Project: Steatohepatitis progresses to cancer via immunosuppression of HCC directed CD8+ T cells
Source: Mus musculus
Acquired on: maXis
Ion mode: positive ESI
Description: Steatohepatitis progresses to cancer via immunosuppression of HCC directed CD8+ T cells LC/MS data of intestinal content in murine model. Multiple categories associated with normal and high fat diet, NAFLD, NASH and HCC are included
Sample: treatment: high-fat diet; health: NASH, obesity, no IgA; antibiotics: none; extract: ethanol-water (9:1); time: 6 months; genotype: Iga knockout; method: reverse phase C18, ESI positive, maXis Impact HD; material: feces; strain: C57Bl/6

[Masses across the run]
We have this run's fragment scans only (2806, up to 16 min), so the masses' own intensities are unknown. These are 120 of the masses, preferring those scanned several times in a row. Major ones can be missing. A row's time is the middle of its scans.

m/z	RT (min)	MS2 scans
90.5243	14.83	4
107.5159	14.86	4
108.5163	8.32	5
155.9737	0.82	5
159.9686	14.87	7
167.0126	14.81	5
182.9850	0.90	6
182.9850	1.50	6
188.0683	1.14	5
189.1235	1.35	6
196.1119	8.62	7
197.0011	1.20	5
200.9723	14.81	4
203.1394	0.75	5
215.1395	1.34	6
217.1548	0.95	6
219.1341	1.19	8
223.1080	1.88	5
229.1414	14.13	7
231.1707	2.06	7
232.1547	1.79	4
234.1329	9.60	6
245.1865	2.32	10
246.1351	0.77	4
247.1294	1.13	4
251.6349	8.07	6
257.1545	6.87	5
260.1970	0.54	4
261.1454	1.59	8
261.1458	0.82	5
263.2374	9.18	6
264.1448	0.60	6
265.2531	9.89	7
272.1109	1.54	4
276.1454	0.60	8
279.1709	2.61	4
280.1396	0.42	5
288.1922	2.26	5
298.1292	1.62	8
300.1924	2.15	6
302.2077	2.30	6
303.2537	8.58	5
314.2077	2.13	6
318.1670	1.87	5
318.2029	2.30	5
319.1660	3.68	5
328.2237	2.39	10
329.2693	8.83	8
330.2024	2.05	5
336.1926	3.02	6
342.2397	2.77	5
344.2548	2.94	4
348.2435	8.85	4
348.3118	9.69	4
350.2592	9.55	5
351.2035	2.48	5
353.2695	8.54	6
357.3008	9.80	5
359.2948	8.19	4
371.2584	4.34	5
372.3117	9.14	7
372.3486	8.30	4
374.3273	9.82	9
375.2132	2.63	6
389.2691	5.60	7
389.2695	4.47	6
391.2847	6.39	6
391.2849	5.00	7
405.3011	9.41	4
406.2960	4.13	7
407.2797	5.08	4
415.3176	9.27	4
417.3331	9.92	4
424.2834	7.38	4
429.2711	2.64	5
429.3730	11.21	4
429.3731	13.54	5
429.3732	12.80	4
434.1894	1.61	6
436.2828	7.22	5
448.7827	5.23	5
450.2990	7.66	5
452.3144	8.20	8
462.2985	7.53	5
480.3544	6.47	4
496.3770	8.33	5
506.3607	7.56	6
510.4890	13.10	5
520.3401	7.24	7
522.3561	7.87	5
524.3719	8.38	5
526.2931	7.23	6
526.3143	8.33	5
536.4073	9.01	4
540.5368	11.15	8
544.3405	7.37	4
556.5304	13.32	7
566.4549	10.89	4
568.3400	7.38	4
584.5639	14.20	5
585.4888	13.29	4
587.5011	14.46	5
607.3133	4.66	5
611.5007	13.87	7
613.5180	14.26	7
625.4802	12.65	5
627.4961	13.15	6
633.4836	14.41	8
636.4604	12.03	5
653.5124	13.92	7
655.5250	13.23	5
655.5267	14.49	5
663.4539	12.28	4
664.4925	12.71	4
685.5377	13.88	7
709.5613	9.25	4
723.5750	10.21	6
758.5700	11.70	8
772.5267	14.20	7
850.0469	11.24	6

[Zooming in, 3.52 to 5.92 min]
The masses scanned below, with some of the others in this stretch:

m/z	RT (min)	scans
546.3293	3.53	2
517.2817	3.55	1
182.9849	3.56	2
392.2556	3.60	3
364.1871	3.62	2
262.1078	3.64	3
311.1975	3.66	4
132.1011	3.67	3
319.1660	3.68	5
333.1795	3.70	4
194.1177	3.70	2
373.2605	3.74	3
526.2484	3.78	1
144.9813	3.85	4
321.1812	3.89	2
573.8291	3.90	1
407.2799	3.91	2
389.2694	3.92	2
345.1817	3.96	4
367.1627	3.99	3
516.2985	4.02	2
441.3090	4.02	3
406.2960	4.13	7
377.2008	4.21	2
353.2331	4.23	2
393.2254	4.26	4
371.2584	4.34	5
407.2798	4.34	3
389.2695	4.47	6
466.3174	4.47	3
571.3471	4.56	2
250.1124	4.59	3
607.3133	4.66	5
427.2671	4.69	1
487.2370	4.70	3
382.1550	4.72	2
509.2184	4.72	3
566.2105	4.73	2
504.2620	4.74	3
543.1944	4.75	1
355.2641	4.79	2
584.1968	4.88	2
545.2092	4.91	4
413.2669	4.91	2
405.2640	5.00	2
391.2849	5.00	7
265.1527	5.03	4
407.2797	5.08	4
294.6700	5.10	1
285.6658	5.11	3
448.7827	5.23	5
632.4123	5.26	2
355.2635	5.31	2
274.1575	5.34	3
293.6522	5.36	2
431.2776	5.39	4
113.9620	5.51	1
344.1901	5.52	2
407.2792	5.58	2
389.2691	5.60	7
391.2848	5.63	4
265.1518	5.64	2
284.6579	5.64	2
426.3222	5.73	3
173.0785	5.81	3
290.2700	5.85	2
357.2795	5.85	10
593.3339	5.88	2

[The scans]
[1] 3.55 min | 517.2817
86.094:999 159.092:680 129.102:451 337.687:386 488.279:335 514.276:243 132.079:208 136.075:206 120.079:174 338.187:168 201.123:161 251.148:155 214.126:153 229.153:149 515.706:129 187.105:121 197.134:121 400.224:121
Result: By mass alone: 129.102 C6H13N2O+. No confident formula. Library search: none.

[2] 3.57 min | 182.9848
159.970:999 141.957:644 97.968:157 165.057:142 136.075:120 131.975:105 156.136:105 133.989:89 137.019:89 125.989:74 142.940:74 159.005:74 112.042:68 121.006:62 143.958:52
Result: Reads as inorganic or metal-containing ion.

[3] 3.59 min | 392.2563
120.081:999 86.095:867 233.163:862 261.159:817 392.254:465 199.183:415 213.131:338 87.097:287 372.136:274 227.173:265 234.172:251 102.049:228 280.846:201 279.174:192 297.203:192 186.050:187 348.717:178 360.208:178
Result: Ion formula C21H34N3O4+; adduct and structure open. This scan alone may not settle the call.

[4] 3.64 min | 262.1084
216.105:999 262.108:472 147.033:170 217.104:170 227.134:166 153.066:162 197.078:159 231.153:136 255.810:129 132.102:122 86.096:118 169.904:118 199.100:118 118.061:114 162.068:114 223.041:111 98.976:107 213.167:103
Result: Ion formula C14H16NO4+; adduct and structure open. This scan alone may not settle the call.

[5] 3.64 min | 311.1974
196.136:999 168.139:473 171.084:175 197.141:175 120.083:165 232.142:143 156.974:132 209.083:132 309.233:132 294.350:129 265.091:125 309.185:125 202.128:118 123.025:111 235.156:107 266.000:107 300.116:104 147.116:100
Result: Best ion formula, uncertain: C16H27N2O4+. This scan alone may not settle the call. Some main peaks are unassigned, so the spectrum may be mixed.

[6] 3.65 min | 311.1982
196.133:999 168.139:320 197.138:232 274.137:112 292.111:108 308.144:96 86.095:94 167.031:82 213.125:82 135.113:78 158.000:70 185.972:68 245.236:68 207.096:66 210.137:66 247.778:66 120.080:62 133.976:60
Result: Likely formula C16H26N2O4 ([M+H]+, ion C16H27N2O4+). This scan alone may not settle the call.
Assigned peaks: 86.095: C5H12N+ | 120.080: C8H10N+ | 135.113: C5H15N2O2+ | 196.133: C11H18NO2+

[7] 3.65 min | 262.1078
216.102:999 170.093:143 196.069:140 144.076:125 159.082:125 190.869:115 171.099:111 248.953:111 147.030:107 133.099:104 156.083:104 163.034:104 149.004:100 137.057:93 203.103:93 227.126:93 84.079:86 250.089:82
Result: Ion formula C14H16NO4+; adduct and structure open.

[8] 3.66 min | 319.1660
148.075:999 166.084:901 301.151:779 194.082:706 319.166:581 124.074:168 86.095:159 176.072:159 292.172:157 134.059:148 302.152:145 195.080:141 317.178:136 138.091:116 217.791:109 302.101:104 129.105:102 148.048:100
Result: Ion formula C17H23N2O4+; adduct and structure open. This scan alone may not settle the call.

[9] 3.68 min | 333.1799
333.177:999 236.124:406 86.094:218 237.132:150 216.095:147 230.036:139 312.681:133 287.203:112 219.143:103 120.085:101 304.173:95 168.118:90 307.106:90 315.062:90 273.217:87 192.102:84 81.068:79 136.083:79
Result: Appears at about the same time as scan 6, and together they fit one molecule, C16H26N2O4, as [M+H]+ there and [M+Na]+ here. So this ion is probably C16H26N2NaO4+.

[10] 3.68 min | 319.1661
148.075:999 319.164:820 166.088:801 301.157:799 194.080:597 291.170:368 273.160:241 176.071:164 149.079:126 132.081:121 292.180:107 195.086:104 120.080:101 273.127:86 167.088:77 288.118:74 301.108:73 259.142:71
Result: Ion formula C17H23N2O4+; adduct and structure open. This scan alone may not settle the call.
Assigned peaks: 120.080: C8H10N+ | 132.081: C9H10N+ | 148.075: C9H10NO+ | 194.080: C10H12NO3+ | 259.142: C15H19N2O2+ (loss of C2H4O2) | 273.160: C16H21N2O2+ (loss of CH2O2) | 291.170: C16H23N2O3+ (loss of CO) | 319.164: C17H23N2O4+ (precursor)

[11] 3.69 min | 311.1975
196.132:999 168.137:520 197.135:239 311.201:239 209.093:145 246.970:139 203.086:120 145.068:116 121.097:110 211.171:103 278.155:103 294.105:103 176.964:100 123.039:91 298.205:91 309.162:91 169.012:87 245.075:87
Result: Best ion formula, uncertain: C16H27N2O4+.
Assigned peaks: 121.097: C4H13N2O2+ | 123.039: C2H7N2O4+ | 168.137: C10H18NO+ | 196.132: C11H18NO2+

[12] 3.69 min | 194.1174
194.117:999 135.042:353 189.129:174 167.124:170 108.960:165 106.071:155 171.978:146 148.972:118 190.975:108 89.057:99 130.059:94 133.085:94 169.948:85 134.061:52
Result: Best ion formula, uncertain: C11H16NO2+. This scan alone may not settle the call. Some main peaks are unassigned, so the spectrum may be mixed.

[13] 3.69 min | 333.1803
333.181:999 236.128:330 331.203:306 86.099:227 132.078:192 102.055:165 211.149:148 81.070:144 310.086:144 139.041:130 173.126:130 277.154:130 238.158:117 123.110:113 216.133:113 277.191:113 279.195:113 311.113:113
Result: Elutes with scan 6, and together they fit one molecule, C16H26N2O4, as [M+H]+ there and [M+Na]+ here. Without that clue: By mass alone: 102.055 C4H8NO2+, 81.070 C6H9+. No confident formula. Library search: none.

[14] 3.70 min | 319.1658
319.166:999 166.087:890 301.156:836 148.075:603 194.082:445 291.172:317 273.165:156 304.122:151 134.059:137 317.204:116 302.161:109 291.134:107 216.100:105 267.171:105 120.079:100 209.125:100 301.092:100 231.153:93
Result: Best ion formula, uncertain: C17H23N2O4+.

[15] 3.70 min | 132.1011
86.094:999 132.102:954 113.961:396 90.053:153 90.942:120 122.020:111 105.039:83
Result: Mass differences fit C3H6 to 90.053, CH2O2 to 86.094. No confident formula. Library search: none.

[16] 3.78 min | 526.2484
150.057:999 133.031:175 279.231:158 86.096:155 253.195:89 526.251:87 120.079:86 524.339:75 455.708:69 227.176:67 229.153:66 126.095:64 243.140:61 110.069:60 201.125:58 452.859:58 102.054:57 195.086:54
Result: By mass alone: 102.054 C4H8NO2+, 86.096 C5H12N+. Often a marker: 86.096 (leucine or isoleucine immonium); isomers are possible. No confident formula. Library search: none.

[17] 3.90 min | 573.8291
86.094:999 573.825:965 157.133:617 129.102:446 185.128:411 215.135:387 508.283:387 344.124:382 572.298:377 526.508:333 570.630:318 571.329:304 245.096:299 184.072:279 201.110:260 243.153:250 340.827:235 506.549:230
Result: By mass alone: 157.133 C8H17N2O+, 129.102 C6H13N2O+. No confident formula. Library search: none.

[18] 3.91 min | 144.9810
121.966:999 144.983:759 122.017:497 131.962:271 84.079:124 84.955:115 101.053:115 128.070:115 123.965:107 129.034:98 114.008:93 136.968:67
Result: Reads as inorganic or metal-containing ion.

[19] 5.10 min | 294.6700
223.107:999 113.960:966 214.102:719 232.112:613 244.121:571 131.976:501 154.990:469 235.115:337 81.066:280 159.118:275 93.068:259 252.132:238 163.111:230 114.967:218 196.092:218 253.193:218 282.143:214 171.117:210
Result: No confident formula. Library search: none.

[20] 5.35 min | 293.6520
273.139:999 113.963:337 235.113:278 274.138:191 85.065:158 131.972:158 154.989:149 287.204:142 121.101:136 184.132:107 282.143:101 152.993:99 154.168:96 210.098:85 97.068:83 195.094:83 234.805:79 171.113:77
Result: By mass alone: 85.065 C5H9O+. No confident formula. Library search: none.

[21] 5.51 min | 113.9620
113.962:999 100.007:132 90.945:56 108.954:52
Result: Reads as inorganic or metal-containing ion.

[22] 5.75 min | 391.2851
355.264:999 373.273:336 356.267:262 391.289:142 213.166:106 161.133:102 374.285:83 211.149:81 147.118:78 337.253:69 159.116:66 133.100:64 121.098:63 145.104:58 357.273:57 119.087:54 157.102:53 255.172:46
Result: Ion formula C24H39O4+; adduct and structure open. This scan alone may not settle the call.

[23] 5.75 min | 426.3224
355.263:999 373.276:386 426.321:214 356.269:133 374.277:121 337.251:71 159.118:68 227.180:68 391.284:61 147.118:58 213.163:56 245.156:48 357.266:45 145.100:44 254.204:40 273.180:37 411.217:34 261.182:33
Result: [M+NH4]+ of C24H40O5; a weak lead is cholic acid, CC(CCC(=O)O)C1CCC2C3C(O)CC4CC(O)CCC4(C)C3CC(O)C12C or something close to it. This scan alone may not settle the call.
Structure candidates for C24H40O5 [M+NH4]+, most likely first: cholic acid, CC(CCC(=O)O)C1CCC2C3C(O)CC4CC(O)CCC4(C)C3CC(O)C12C (9%) | 1,3,12-Trihydroxycholan-24-oic acid, CC(CCC(=O)O)C1CCC2C3CCC4CC(O)CC(O)C4(C)C3CC(O)C12C (6%) | 1beta,3alpha,7alpha-Trihydroxy-5beta-cholan-24-oic Acid, CC(CCC(=O)O)C1CCC2C3C(O)CC4CC(O)CC(O)C4(C)C3CCC12C (3%) | avicholic acid, CC(CCC(=O)O)C1C(O)CC2C3C(O)CC4CC(O)CCC4(C)C3CCC21C (3%) | something else (79%)
Assigned peaks: 145.100: C11H13+ | 213.163: C16H21+ | 337.251: C24H33O+ | 355.263: C24H35O2+ | 391.284: C24H39O4+ (loss of H2O + NH3) | 426.321: C24H44NO5+ (precursor)

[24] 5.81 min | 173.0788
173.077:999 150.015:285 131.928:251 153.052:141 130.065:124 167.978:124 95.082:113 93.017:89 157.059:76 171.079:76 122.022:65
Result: Best ion formula, uncertain: C6H14NaO4+. The call may need more than this one scan.

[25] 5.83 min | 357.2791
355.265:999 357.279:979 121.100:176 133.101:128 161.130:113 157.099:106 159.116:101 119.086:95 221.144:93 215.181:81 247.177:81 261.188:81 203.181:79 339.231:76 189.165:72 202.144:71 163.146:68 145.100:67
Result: Best ion formula, uncertain: C24H37O2+.

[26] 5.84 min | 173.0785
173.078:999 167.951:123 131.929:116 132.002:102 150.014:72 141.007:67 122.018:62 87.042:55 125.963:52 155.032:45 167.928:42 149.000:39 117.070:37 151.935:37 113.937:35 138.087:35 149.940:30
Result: Best ion formula, uncertain: C6H14NaO4+. The call may need more than this one scan.

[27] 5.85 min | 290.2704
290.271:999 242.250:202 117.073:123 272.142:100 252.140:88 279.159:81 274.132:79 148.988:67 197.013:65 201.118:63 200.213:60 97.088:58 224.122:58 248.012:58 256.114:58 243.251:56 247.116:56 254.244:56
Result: No confident formula. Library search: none.

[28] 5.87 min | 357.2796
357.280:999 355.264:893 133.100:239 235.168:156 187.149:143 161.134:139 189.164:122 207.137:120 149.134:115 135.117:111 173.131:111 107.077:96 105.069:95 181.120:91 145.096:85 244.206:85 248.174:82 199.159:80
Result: Ranked ion formulas (unconfirmed): C24H37O2+ 0.54. Under C24H37O2+: assigned ions: 235.168 C15H23O2+, 207.137 C13H19O2+, 135.117 C10H15+, 133.100 C10H13+, 105.069 C8H9+. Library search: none.

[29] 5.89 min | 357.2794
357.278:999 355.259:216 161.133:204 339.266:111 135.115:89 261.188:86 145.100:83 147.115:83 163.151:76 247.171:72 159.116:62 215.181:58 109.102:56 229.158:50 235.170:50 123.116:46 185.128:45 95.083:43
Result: Ion formula C24H37O2+; adduct and structure open.

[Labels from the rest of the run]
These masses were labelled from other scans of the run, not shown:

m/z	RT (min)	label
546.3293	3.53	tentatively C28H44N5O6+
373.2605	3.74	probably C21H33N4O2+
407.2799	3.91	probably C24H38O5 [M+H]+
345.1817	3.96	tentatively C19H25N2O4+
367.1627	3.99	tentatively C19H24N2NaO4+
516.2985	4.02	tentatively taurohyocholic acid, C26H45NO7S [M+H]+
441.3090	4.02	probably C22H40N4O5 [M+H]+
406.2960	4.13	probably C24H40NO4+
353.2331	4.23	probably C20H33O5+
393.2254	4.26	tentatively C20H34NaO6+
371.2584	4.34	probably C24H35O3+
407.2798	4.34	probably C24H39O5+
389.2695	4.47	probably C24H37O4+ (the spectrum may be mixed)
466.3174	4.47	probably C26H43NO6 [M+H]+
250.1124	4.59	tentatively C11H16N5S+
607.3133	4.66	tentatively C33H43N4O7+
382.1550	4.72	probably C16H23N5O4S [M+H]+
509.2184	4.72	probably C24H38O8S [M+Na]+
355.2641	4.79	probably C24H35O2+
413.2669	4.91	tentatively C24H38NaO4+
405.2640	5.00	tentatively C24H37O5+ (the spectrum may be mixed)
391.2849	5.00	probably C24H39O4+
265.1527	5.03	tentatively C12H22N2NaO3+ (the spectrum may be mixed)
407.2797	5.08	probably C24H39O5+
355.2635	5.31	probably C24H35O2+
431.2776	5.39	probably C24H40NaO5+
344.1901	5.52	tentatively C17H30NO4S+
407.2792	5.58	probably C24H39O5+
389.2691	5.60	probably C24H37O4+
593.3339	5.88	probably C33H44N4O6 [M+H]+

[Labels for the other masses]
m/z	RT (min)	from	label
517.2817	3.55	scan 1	unknown
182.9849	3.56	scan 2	probably an inorganic or metal-containing ion
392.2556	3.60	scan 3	probably C21H34N3O4+
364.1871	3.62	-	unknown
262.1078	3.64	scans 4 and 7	probably C14H16NO4+
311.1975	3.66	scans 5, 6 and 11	probably C16H26N2O4 [M+H]+
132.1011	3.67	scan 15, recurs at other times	unknown (perhaps background, or a peak's tail)
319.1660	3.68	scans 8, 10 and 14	probably C17H23N2O4+
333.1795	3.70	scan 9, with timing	probably [M+Na]+ of the molecule that gives 311.1975 (C16H26N2O4)
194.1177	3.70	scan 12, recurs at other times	tentatively C11H16NO2+ (the spectrum may be mixed) (perhaps background, or a peak's tail)
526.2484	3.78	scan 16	unknown
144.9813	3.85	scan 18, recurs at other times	probably an inorganic or metal-containing ion (perhaps background, or a peak's tail)
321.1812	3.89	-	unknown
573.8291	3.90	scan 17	unknown
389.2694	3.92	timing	probably [M+H-H2O]+ of the molecule that gives 407.2799 (C24H38O5)
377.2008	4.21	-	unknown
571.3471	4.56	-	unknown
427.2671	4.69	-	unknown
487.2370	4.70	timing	probably [M+H]+ of the molecule that gives 509.2184 (C24H38O8S)
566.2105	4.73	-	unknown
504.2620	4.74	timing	probably [M+NH4]+ of the molecule that gives 509.2184 (C24H38O8S)
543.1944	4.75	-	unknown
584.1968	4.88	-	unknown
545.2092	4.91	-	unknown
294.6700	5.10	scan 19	unknown
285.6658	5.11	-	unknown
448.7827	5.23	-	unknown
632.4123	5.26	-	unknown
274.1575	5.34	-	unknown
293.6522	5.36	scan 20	unknown
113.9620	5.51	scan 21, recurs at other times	probably an inorganic or metal-containing ion (perhaps background, or a peak's tail)
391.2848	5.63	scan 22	probably C24H39O4+
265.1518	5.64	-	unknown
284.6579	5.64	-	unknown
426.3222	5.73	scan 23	tentatively cholic acid or an isomer, C24H40O5 [M+NH4]+
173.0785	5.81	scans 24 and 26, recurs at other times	tentatively C6H14NaO4+ (perhaps background, or a peak's tail)
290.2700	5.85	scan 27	unknown
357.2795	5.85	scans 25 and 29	tentatively C24H37O2+

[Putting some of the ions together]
- At 3.66 min, 2 masses probably come from one molecule, C16H26N2O4: 311.1975 [M+H]+ and 333.1795 [M+Na]+.
- At 3.91 min, 2 masses probably come from one molecule, C24H38O5: 407.2799 [M+H]+ and 389.2694 [M+H-H2O]+.
- At 4.72 min, 3 masses probably come from one molecule, C24H38O8S: 509.2184 [M+Na]+, 487.2370 [M+H]+ and 504.2620 [M+NH4]+.